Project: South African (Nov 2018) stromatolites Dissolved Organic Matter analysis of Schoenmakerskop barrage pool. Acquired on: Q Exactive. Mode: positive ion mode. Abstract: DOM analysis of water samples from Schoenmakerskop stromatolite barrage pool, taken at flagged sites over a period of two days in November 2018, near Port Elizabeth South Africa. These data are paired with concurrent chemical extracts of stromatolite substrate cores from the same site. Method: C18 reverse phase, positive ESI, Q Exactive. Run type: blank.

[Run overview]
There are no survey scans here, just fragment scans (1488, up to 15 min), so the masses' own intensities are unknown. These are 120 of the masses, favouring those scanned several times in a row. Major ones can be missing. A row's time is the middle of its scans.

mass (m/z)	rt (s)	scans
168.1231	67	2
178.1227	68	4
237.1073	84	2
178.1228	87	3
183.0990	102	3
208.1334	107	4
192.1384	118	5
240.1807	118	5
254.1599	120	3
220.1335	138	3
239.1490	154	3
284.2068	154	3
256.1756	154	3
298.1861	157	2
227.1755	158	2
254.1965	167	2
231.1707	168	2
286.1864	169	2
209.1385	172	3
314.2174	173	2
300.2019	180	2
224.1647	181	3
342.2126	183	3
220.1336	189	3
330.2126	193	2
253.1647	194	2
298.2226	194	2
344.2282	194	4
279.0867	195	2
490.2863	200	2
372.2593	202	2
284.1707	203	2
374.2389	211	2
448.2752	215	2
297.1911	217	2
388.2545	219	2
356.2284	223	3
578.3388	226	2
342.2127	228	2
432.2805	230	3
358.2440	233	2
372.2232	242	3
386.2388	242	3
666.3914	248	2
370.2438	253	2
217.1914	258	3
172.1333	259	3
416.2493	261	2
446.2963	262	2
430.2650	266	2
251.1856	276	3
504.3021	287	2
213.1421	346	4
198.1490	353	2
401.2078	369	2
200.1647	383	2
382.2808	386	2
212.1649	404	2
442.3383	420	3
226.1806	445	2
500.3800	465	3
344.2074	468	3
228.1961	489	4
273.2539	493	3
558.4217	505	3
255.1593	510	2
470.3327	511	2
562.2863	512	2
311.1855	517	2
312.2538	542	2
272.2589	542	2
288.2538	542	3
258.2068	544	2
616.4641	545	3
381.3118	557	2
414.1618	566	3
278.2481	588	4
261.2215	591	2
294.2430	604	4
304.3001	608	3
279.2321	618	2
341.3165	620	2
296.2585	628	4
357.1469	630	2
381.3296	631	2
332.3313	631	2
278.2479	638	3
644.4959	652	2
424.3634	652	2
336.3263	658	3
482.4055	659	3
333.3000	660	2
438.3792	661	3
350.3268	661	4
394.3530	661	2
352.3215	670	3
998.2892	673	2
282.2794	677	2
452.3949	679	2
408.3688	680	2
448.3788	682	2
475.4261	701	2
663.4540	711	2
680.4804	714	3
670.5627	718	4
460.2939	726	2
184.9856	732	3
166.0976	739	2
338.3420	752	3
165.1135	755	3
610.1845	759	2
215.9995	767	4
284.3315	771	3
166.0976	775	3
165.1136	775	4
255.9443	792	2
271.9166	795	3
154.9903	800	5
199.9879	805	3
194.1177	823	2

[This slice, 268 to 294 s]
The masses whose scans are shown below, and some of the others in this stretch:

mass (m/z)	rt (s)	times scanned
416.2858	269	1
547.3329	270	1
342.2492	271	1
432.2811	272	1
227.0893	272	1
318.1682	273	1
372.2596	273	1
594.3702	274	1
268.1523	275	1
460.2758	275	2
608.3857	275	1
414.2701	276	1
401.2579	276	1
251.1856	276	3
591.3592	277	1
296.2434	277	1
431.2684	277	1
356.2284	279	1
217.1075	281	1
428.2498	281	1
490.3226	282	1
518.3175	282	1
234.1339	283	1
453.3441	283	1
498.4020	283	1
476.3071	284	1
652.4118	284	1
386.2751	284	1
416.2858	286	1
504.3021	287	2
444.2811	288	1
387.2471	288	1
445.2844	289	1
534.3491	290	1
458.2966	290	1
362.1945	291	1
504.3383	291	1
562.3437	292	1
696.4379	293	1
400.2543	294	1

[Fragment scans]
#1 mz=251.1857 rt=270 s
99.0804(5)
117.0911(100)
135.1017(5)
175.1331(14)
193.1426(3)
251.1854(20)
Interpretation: C12H27O5+; most likely C12H26O5 as [M+H]+. No structure assigned. Class: Organooxygen compounds.
Candidates for C12H26O5 [M+H]+, with the chance of each:
  0.29 CC(O)COCC(C)OC(C)COCC(C)O
  0.18 Tetrapropylene glycol, CC(O)COC(C)COC(C)COC(C)CO
  0.17 CC(O)COC(C)COCC(C)OCC(C)O
  0.09 1-[2-[2-(2-hydroxypropoxy)propoxy]propoxy]propan-2-ol, CC(O)COCC(C)OCC(C)OCC(C)O
  0.09 3-[3-[3-(3-hydroxypropoxy)propoxy]propoxy]propan-1-ol, OCCCOCCCOCCCOCCCO
  0.18 none of these
Peak assignments:
  251.1854 = C12H27O5+ precursor
  175.1331 = C9H19O3+
  135.1017 = C6H15O3+
  117.0911 = C6H13O2+
  99.0804 = C6H11O+

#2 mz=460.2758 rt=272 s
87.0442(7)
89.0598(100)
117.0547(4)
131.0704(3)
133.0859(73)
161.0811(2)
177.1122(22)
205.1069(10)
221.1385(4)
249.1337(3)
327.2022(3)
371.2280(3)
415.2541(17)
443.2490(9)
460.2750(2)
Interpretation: C19H42NO11+; most likely C19H38O11 as [M+NH4]+. No structure assigned. Class: Carboxylic acids and derivatives.
Candidates for C19H38O11 [M+NH4]+, with the chance of each:
  0.18 O=COCCOCCOCCOCCOCCOCCOCCOCCOCCO (in silico)
  0.12 O=C(O)CCOCCOCCOCCOCCOCCOCCOCCOCCO
  0.70 none of these
Peak assignments:
  460.2750 = C19H42NO11+ precursor
  443.2490 = C19H39O11+
  415.2541 = C18H39O10+
  221.1385 = C10H21O5+
  205.1069 = C9H17O5+
  177.1122 = C8H17O4+
  133.0859 = C6H13O3+
  89.0598 = C4H9O2+
  87.0442 = C4H7O2+

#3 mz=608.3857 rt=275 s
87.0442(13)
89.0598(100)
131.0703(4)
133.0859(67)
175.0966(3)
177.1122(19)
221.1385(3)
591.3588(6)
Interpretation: Level 3: C26H54O14 | [M+NH4]+ | HO-PEG13-OH or isomer | OCCOCCOCCOCCOCCOCCOCCOCCOCCOCCOCCOCCOCCO.
Peak assignments:
  221.1385 = C10H21O5+
  177.1122 = C8H17O4+
  133.0859 = C6H13O3+
  89.0598 = C4H9O2+
  87.0442 = C4H7O2+

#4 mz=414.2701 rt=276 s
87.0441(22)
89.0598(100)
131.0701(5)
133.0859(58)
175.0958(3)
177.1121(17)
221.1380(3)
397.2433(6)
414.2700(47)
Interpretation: The ion is C18H40NO9+. Class: Organooxygen compounds.
Candidates, with the chance of each:
  0.45 C=COCCOCCOCCOCCOCCOCCOCCOCCO as [M+NH4]+
  0.21 NCCOCCOCCOCCOCCOCCOCCOCCOCCO as [M+H]+
  0.04 CCCC(=O)OCCOCCOCCOCCOCCOCCOCCO as [M+NH4]+
  0.30 none of these
Peak assignments:
  414.2700 = C18H40NO9+ precursor
  397.2433 = C18H37O9+
  177.1121 = C8H17O4+
  133.0859 = C6H13O3+
  131.0701 = C6H11O3+
  89.0598 = C4H9O2+
  87.0441 = C4H7O2+

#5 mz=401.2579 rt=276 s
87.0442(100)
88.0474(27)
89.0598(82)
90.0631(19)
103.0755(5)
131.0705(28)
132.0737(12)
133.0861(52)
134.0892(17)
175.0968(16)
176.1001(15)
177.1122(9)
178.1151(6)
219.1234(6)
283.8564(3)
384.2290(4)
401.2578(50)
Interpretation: C17H38NO9+; most likely C17H34O9 as [M+NH4]+. No structure assigned. What was isolated is the M+1 isotope of that ion.

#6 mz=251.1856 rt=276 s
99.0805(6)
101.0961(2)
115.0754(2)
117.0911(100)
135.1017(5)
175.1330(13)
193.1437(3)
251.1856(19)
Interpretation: The ion is C12H27O5+. Class: Organooxygen compounds.
Peak assignments:
  251.1856 = C12H27O5+ precursor
  175.1330 = C9H19O3+
  135.1017 = C6H15O3+
  117.0911 = C6H13O2+
  99.0805 = C6H11O+

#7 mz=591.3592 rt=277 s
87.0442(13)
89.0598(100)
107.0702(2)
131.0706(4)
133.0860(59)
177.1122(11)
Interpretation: Elutes with scan 3, and together they fit one molecule, C26H54O14, as [M+NH4]+ there and [M+H]+ here. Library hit: HO-PEG13-OH; C26H54O14; [M+H]+; OCCOCCOCCOCCOCCOCCOCCOCCOCCOCCOCCOCCOCCO.
Peak assignments:
  177.1122 = C8H17O4+ from *CCOCCOCCOCCO
  133.0860 = C6H13O3+ from *CCOCCOCCO
  131.0706 = C6H11O3+
  89.0598 = C4H9O2+ from *CCOCCO
  87.0442 = C4H7O2+

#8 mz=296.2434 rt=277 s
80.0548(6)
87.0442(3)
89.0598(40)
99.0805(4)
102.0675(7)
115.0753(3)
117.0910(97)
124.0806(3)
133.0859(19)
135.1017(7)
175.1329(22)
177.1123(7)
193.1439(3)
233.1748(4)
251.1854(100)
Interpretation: Tentatively CCOCC(C)OCC(C)OCC(C)OCC(C)O (C14H30O5, [M+NH4]+). Class: Organooxygen compounds.
Candidates for C14H30O5 [M+NH4]+, with the chance of each:
  0.60 CCOCC(C)OCC(C)OCC(C)OCC(C)O
  0.06 2-[2-[2-(2-ethoxypropoxy)propoxy]propoxy]propan-1-ol, CCOC(C)COC(C)COC(C)COC(C)CO
  0.34 none of these
Peak assignments:
  251.1854 = C12H27O5+
  233.1748 = C12H25O4+
  135.1017 = C6H15O3+
  133.0859 = C6H13O3+
  117.0910 = C6H13O2+
  99.0805 = C6H11O+
  89.0598 = C4H9O2+

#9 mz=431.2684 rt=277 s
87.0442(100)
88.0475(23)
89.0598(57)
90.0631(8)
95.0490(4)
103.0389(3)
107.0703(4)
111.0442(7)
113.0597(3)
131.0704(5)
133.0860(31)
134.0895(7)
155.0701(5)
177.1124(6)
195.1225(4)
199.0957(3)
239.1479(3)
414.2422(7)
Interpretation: C18H40NO10+; most likely C18H36O10 as [M+NH4]+. No structure assigned. What was isolated is the M+1 isotope of that ion.

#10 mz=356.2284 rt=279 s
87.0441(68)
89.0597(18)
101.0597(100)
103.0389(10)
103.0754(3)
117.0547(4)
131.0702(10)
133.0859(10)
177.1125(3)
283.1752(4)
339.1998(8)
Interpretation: C15H34NO8+; most likely C15H30O8 as [M+NH4]+. No structure assigned.
Candidates for C15H30O8 [M+NH4]+, with the chance of each:
  0.12 OCCOCCOCCOCCOCCOCCOCC1CO1
  0.06 O=CCCOCCOCCOCCOCCOCCOCCO (in silico)
  0.04 CC(=O)COCCOCCOCCOCCOCCOCCO (in silico)
  0.78 none of these
Peak assignments:
  283.1752 = C12H27O7+
  133.0859 = C6H13O3+
  131.0702 = C6H11O3+
  103.0389 = C4H7O3+
  101.0597 = C5H9O2+
  89.0597 = C4H9O2+
  87.0441 = C4H7O2+

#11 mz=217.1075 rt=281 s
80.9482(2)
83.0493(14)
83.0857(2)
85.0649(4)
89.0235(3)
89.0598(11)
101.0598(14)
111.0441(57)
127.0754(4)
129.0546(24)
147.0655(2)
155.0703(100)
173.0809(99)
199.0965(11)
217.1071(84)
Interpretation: The ion is C10H17O5+.
Peak assignments:
  217.1071 = C10H17O5+ precursor
  199.0965 = C10H15O4+
  173.0809 = C8H13O4+
  155.0703 = C8H11O3+
  129.0546 = C6H9O3+
  127.0754 = C7H11O2+
  111.0441 = C6H7O2+
  101.0598 = C5H9O2+
  89.0598 = C4H9O2+
  83.0493 = C5H7O+

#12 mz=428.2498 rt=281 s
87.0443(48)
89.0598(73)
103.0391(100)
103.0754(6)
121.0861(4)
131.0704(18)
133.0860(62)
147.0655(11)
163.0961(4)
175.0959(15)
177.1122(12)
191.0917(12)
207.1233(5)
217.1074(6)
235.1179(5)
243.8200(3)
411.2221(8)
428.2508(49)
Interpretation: C18H38NO10+; most likely C18H34O10 as [M+NH4]+. No structure assigned.
Candidates for C18H34O10 [M+NH4]+, with the chance of each:
  0.19 O=C1COCCOCCOCCOCCOCCOCCOCCOCCO1 (in silico)
  0.81 none of these
Peak assignments:
  428.2508 = C18H38NO10+ precursor
  411.2221 = C18H35O10+
  235.1179 = C10H19O6+
  217.1074 = C10H17O5+
  207.1233 = C9H19O5+
  191.0917 = C8H15O5+
  177.1122 = C8H17O4+
  175.0959 = C8H15O4+
  163.0961 = C7H15O4+
  147.0655 = C6H11O4+
  133.0860 = C6H13O3+
  131.0704 = C6H11O3+
  121.0861 = C5H13O3+
  103.0754 = C5H11O2+
  103.0391 = C4H7O3+
  89.0598 = C4H9O2+
  87.0443 = C4H7O2+

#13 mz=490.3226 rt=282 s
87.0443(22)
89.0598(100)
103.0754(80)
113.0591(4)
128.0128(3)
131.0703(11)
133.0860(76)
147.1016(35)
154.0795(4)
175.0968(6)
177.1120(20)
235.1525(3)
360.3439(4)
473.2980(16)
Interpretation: [M+NH4]+ of C21H44O11, probably COCCOCCOCCOCCOCCOCCOCCOCCOCCOCCO. Class: Organooxygen compounds.
Candidates for C21H44O11 [M+NH4]+, with the chance of each:
  0.75 COCCOCCOCCOCCOCCOCCOCCOCCOCCOCCO
  0.25 none of these
Peak assignments:
  177.1120 = C8H17O4+
  175.0968 = C8H15O4+
  147.1016 = C7H15O3+ from *CCOCCOCCOC
  133.0860 = C6H13O3+
  131.0703 = C6H11O3+
  103.0754 = C5H11O2+ from *CCOCCOC
  89.0598 = C4H9O2+
  87.0443 = C4H7O2+

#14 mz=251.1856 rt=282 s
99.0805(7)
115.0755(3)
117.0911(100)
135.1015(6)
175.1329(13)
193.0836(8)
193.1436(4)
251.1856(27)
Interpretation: C12H27O5+; most likely C12H26O5 as [M+H]+. No structure assigned.
Candidates for C12H26O5 [M+H]+, with the chance of each:
  0.29 CC(O)COCC(C)OC(C)COCC(C)O
  0.18 Tetrapropylene glycol, CC(O)COC(C)COC(C)COC(C)CO
  0.17 CC(O)COC(C)COCC(C)OCC(C)O
  0.09 1-[2-[2-(2-hydroxypropoxy)propoxy]propoxy]propan-2-ol, CC(O)COCC(C)OCC(C)OCC(C)O
  0.09 3-[3-[3-(3-hydroxypropoxy)propoxy]propoxy]propan-1-ol, OCCCOCCCOCCCOCCCO
  0.18 none of these
Peak assignments:
  251.1856 = C12H27O5+ precursor
  175.1329 = C9H19O3+
  135.1015 = C6H15O3+
  117.0911 = C6H13O2+
  99.0805 = C6H11O+

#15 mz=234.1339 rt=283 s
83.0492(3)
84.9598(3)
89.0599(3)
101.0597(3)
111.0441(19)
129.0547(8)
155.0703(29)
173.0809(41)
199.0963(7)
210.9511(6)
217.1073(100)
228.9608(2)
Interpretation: The ion is C10H20NO5+.
Peak assignments:
  217.1073 = C10H17O5+
  199.0963 = C10H15O4+
  173.0809 = C8H13O4+
  155.0703 = C8H11O3+
  129.0547 = C6H9O3+
  111.0441 = C6H7O2+

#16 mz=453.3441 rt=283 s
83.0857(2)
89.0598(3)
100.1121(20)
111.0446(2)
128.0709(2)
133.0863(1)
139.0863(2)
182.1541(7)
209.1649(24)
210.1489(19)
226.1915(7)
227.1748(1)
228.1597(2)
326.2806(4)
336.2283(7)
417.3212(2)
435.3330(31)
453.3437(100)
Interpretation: The ion is C24H45N4O4+. Class: Lactams.
Peak assignments:
  453.3437 = C24H45N4O4+ precursor
  435.3330 = C24H43N4O3+
  417.3212 = C24H41N4O2+
  336.2283 = C18H30N3O3+
  326.2806 = C18H36N3O2+
  228.1597 = C12H22NO3+
  227.1748 = C12H23N2O2+
  226.1915 = C12H24N3O+
  210.1489 = C12H20NO2+
  209.1649 = C12H21N2O+
  182.1541 = C11H20NO+
  139.0863 = C7H11N2O+
  128.0709 = C6H10NO2+
  111.0446 = C6H7O2+
  100.1121 = C6H14N+
  83.0857 = C6H11+

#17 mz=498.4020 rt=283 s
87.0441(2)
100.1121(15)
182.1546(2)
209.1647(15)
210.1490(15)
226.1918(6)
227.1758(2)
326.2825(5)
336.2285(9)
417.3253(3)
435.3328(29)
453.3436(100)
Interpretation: Best ion formula, uncertain: C25H56NO8+. The call may need more than this one scan.
Candidates for C25H52O8 [M+NH4]+, with the chance of each:
  0.35 CCCCCCCCCCCOCCOCCOCCOCCOCCOCCOCCO
  0.65 none of these
Peak assignments:
  453.3436 = C23H49O8+
  435.3328 = C23H47O7+
  210.1490 = C12H20NO2+

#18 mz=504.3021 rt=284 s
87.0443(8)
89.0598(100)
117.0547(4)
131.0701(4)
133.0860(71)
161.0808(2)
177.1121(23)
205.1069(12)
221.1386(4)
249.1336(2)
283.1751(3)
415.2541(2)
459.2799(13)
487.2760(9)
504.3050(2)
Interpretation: C21H46NO12+; most likely C21H42O12 as [M+NH4]+. No structure assigned. Class: Carboxylic acids and derivatives.
Candidates for C21H42O12 [M+NH4]+, with the chance of each:
  0.15 O=C(O)CCOCCOCCOCCOCCOCCOCCOCCOCCOCCO
  0.07 COC(=O)COCCOCCOCCOCCOCCOCCOCCOCCOCCO
  0.78 none of these
Peak assignments:
  504.3050 = C21H46NO12+ precursor
  487.2760 = C21H43O12+
  459.2799 = C20H43O11+
  205.1069 = C9H17O5+
  177.1121 = C8H17O4+
  133.0860 = C6H13O3+
  131.0701 = C6H11O3+
  117.0547 = C5H9O3+
  89.0598 = C4H9O2+
  87.0443 = C4H7O2+

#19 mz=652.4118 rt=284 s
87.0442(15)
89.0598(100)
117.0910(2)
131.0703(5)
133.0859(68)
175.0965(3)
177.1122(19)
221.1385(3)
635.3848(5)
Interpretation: Formula C28H58O15, ion [M+NH4]+. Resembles HO-PEG14-OH (OCCOCCOCCOCCOCCOCCOCCOCCOCCOCCOCCOCCOCCOCCO) but not peak for peak; possibly an isomer.
Peak assignments:
  635.3848 = C28H59O15+
  221.1385 = C10H21O5+
  177.1122 = C8H17O4+
  175.0965 = C8H15O4+
  133.0859 = C6H13O3+
  131.0703 = C6H11O3+
  117.0910 = C6H13O2+
  89.0598 = C4H9O2+
  87.0442 = C4H7O2+

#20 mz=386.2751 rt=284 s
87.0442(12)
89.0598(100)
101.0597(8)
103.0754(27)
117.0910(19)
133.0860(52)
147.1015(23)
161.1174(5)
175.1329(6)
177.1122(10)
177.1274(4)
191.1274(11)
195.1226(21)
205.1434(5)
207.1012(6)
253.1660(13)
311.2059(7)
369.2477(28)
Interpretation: C17H40NO8+; most likely C17H36O8 as [M+NH4]+. No structure assigned.
Peak assignments:
  369.2477 = C17H37O8+
  311.2059 = C14H31O7+
  207.1012 = C12H15O3+
  205.1434 = C10H21O4+
  195.1226 = C8H19O5+
  191.1274 = C9H19O4+
  177.1274 = C12H17O+
  177.1122 = C8H17O4+
  175.1329 = C9H19O3+
  161.1174 = C8H17O3+
  147.1015 = C7H15O3+
  133.0860 = C6H13O3+
  117.0910 = C6H13O2+
  103.0754 = C5H11O2+
  101.0597 = C5H9O2+
  89.0598 = C4H9O2+
  87.0442 = C4H7O2+

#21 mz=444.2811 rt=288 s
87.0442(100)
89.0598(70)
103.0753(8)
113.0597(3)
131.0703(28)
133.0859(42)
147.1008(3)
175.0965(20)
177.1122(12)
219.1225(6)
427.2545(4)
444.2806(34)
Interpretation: C19H42NO10+; most likely C19H38O10 as [M+NH4]+. No structure assigned.
Candidates for C19H38O10 [M+NH4]+, with the chance of each:
  0.14 COCCOCCOCCOCCOCCOCCOCCOCCC(=O)OC
  0.05 OCCOCCOCCOCCOCCOCCOCCOCCOCC1CO1
  0.81 none of these
Peak assignments:
  444.2806 = C19H42NO10+ precursor
  427.2545 = C19H39O10+
  219.1225 = C10H19O5+
  177.1122 = C8H17O4+
  175.0965 = C8H15O4+
  133.0859 = C6H13O3+
  131.0703 = C6H11O3+
  103.0753 = C5H11O2+
  89.0598 = C4H9O2+
  87.0442 = C4H7O2+

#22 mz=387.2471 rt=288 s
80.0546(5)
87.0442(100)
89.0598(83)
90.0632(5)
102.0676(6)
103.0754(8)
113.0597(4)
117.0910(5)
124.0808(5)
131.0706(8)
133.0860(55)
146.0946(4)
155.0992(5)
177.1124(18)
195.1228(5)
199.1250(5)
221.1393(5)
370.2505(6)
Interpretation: Small ions: 133.0860 C6H13O3+, 131.0706 C6H11O3+, 103.0754 C5H11O2+, 89.0598 C4H9O2+, 87.0442 C4H7O2+.

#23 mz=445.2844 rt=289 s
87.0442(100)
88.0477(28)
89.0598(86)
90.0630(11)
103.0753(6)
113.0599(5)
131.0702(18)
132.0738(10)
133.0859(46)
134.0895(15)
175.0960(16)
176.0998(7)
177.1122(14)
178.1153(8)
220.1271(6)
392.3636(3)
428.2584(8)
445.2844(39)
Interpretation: C19H42NO10+; most likely C19H38O10 as [M+NH4]+. No structure assigned. What was isolated is the M+1 isotope of that ion.

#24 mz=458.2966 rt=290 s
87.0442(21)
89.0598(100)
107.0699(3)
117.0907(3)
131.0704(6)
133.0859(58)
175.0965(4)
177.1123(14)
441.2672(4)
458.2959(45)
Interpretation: C20H44NO10+; most likely C20H40O10 as [M+NH4]+. No structure assigned. Class: Organooxygen compounds.
Candidates, with the chance of each:
  0.15 1,4,7,10,13,16,19,22,25,28-decaoxacyclotriacontane, C1COCCOCCOCCOCCOCCOCCOCCOCCOCCO1 as [M+NH4]+
  0.11 NCCOCCOCCOCCOCCOCCOCCOCCOCCOCCO as [M+H]+
  0.08 C=COCCOCCOCCOCCOCCOCCOCCOCCOCCO as [M+NH4]+ (in silico)
  0.66 none of these
Peak assignments:
  458.2959 = C20H44NO10+ precursor
  177.1123 = C8H17O4+
  133.0859 = C6H13O3+
  131.0704 = C6H11O3+
  89.0598 = C4H9O2+
  87.0442 = C4H7O2+

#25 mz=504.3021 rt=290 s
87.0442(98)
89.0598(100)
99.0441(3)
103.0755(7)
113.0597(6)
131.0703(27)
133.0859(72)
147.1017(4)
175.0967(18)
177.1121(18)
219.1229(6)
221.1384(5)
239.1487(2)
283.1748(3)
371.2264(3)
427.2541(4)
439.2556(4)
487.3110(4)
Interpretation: C21H46NO12+; most likely C21H42O12 as [M+NH4]+. No structure assigned.
Candidates for C21H42O12 [M+NH4]+, with the chance of each:
  0.13 O=C(O)CCOCCOCCOCCOCCOCCOCCOCCOCCOCCO
  0.12 COC(=O)COCCOCCOCCOCCOCCOCCOCCOCCOCCO
  0.75 none of these
Peak assignments:
  221.1384 = C10H21O5+
  219.1229 = C10H19O5+
  177.1121 = C8H17O4+
  175.0967 = C8H15O4+
  133.0859 = C6H13O3+
  131.0703 = C6H11O3+
  113.0597 = C6H9O2+
  103.0755 = C5H11O2+
  89.0598 = C4H9O2+
  87.0442 = C4H7O2+

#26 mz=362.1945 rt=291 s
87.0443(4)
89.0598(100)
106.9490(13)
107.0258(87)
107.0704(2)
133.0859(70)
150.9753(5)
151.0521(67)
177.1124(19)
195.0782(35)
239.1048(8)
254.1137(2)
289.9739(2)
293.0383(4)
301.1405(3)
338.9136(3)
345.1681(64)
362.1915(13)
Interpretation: Tentatively OCCOCCOCCOCCOCCOCCOCCCl (C14H29ClO7, [M+NH4]+).
Candidates for C14H29ClO7 [M+NH4]+, with the chance of each:
  0.63 OCCOCCOCCOCCOCCOCCOCCCl
  0.37 none of these
Peak assignments:
  362.1915 = C14H33ClNO7+ precursor
  345.1681 = C14H30ClO7+
  195.0782 = C8H16ClO3+
  177.1124 = C8H17O4+
  151.0521 = C6H12ClO2+
  133.0859 = C6H13O3+
  107.0258 = C4H8ClO+
  89.0598 = C4H9O2+
  87.0443 = C4H7O2+

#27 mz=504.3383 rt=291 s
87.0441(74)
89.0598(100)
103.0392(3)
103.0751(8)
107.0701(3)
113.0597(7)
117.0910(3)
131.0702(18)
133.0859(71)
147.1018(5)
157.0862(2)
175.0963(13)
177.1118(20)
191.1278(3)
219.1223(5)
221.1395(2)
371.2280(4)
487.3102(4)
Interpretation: [M+NH4]+ of C22H46O11; a weak lead is OCCOCCOCCOCCOCCCCOCCOCCOCCOCCOCCO or something close to it.
Peak assignments:
  371.2280 = C16H35O9+
  219.1223 = C10H19O5+
  177.1118 = C8H17O4+
  175.0963 = C8H15O4+
  147.1018 = C7H15O3+
  133.0859 = C6H13O3+
  131.0702 = C6H11O3+
  113.0597 = C6H9O2+
  103.0751 = C5H11O2+
  89.0598 = C4H9O2+
  87.0441 = C4H7O2+

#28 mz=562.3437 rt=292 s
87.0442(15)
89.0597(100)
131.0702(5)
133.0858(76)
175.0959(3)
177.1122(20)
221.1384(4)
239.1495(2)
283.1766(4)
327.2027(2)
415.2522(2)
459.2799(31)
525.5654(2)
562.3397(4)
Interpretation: C24H52NO13+; most likely C24H48O13 as [M+NH4]+. No structure assigned.
Candidates for C24H48O13 [M+NH4]+, with the chance of each:
  0.40 COC(=O)CCOCCOCCOCCOCCOCCOCCOCCOCCOCCOCCO
  0.04 O=C(O)CCCOCCOCCOCCOCCOCCOCCOCCOCCOCCOCCO (in silico)
  0.56 none of these
Peak assignments:
  562.3397 = C24H52NO13+ precursor
  459.2799 = C20H43O11+
  221.1384 = C10H21O5+
  177.1122 = C8H17O4+
  133.0858 = C6H13O3+
  131.0702 = C6H11O3+
  89.0597 = C4H9O2+
  87.0442 = C4H7O2+

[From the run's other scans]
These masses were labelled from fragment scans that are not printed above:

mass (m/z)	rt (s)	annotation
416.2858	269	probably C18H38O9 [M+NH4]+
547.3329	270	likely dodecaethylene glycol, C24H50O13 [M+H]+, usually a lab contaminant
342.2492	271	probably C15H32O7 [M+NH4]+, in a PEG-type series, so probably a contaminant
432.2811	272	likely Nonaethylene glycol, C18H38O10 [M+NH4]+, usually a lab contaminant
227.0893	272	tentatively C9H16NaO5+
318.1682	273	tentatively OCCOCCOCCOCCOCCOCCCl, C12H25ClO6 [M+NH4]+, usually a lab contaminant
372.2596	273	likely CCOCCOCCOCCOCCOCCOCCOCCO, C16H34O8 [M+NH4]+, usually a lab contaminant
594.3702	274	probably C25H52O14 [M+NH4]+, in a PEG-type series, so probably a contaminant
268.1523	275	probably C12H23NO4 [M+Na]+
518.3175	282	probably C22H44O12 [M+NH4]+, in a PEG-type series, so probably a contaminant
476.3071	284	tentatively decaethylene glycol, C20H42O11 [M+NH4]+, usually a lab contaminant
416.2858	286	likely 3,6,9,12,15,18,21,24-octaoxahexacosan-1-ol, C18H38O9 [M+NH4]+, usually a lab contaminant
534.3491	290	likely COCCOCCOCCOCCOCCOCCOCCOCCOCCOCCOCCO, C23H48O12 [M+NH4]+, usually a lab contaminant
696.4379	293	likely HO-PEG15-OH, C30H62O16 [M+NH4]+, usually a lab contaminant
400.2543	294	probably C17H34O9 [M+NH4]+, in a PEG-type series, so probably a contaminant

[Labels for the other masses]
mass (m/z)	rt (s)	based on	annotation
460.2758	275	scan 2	probably C19H38O11 [M+NH4]+, in a PEG-type series, so probably a contaminant
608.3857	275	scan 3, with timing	probably [M+NH4]+ of the molecule that gives 591.3592 (putatively HO-PEG13-OH), usually a lab contaminant
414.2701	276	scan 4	C18H40NO9+, in a PEG-type series, so probably a contaminant
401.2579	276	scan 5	perhaps an isotope peak of C17H38NO9+
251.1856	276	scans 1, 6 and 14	probably C12H26O5 [M+H]+
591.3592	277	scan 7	putatively HO-PEG13-OH, C26H54O14 [M+H]+, usually a lab contaminant
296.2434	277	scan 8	tentatively CCOCC(C)OCC(C)OCC(C)OCC(C)O, C14H30O5 [M+NH4]+, usually a lab contaminant
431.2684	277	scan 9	perhaps an isotope peak of C18H40NO10+
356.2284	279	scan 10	probably C15H30O8 [M+NH4]+, in a PEG-type series, so probably a contaminant
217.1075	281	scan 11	C10H17O5+
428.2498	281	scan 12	probably C18H34O10 [M+NH4]+, in a PEG-type series, so probably a contaminant
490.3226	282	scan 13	likely COCCOCCOCCOCCOCCOCCOCCOCCOCCOCCO, C21H44O11 [M+NH4]+, usually a lab contaminant
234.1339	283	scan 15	C10H20NO5+
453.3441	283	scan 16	C24H45N4O4+
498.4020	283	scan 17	tentatively C25H56NO8+
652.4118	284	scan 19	tentatively HO-PEG14-OH or an isomer, C28H58O15 [M+NH4]+, usually a lab contaminant
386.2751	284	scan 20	probably C17H36O8 [M+NH4]+, in a PEG-type series, so probably a contaminant
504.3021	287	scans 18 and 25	probably C21H42O12 [M+NH4]+, in a PEG-type series, so probably a contaminant
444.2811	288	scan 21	probably C19H38O10 [M+NH4]+, in a PEG-type series, so probably a contaminant
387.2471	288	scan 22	not assigned
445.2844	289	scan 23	perhaps an isotope peak of C19H42NO10+
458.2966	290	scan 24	probably C20H40O10 [M+NH4]+, in a PEG-type series, so probably a contaminant
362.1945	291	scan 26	tentatively OCCOCCOCCOCCOCCOCCOCCCl, C14H29ClO7 [M+NH4]+, usually a lab contaminant
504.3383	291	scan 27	tentatively OCCOCCOCCOCCOCCCCOCCOCCOCCOCCOCCO or an isomer, C22H46O11 [M+NH4]+, usually a lab contaminant
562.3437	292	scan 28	probably C24H48O13 [M+NH4]+, in a PEG-type series, so probably a contaminant

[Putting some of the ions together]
- At 277 s, 2 masses probably come from one molecule, putatively HO-PEG13-OH (C26H54O14), usually a lab contaminant: 591.3592 [M+H]+ and 608.3857 [M+NH4]+.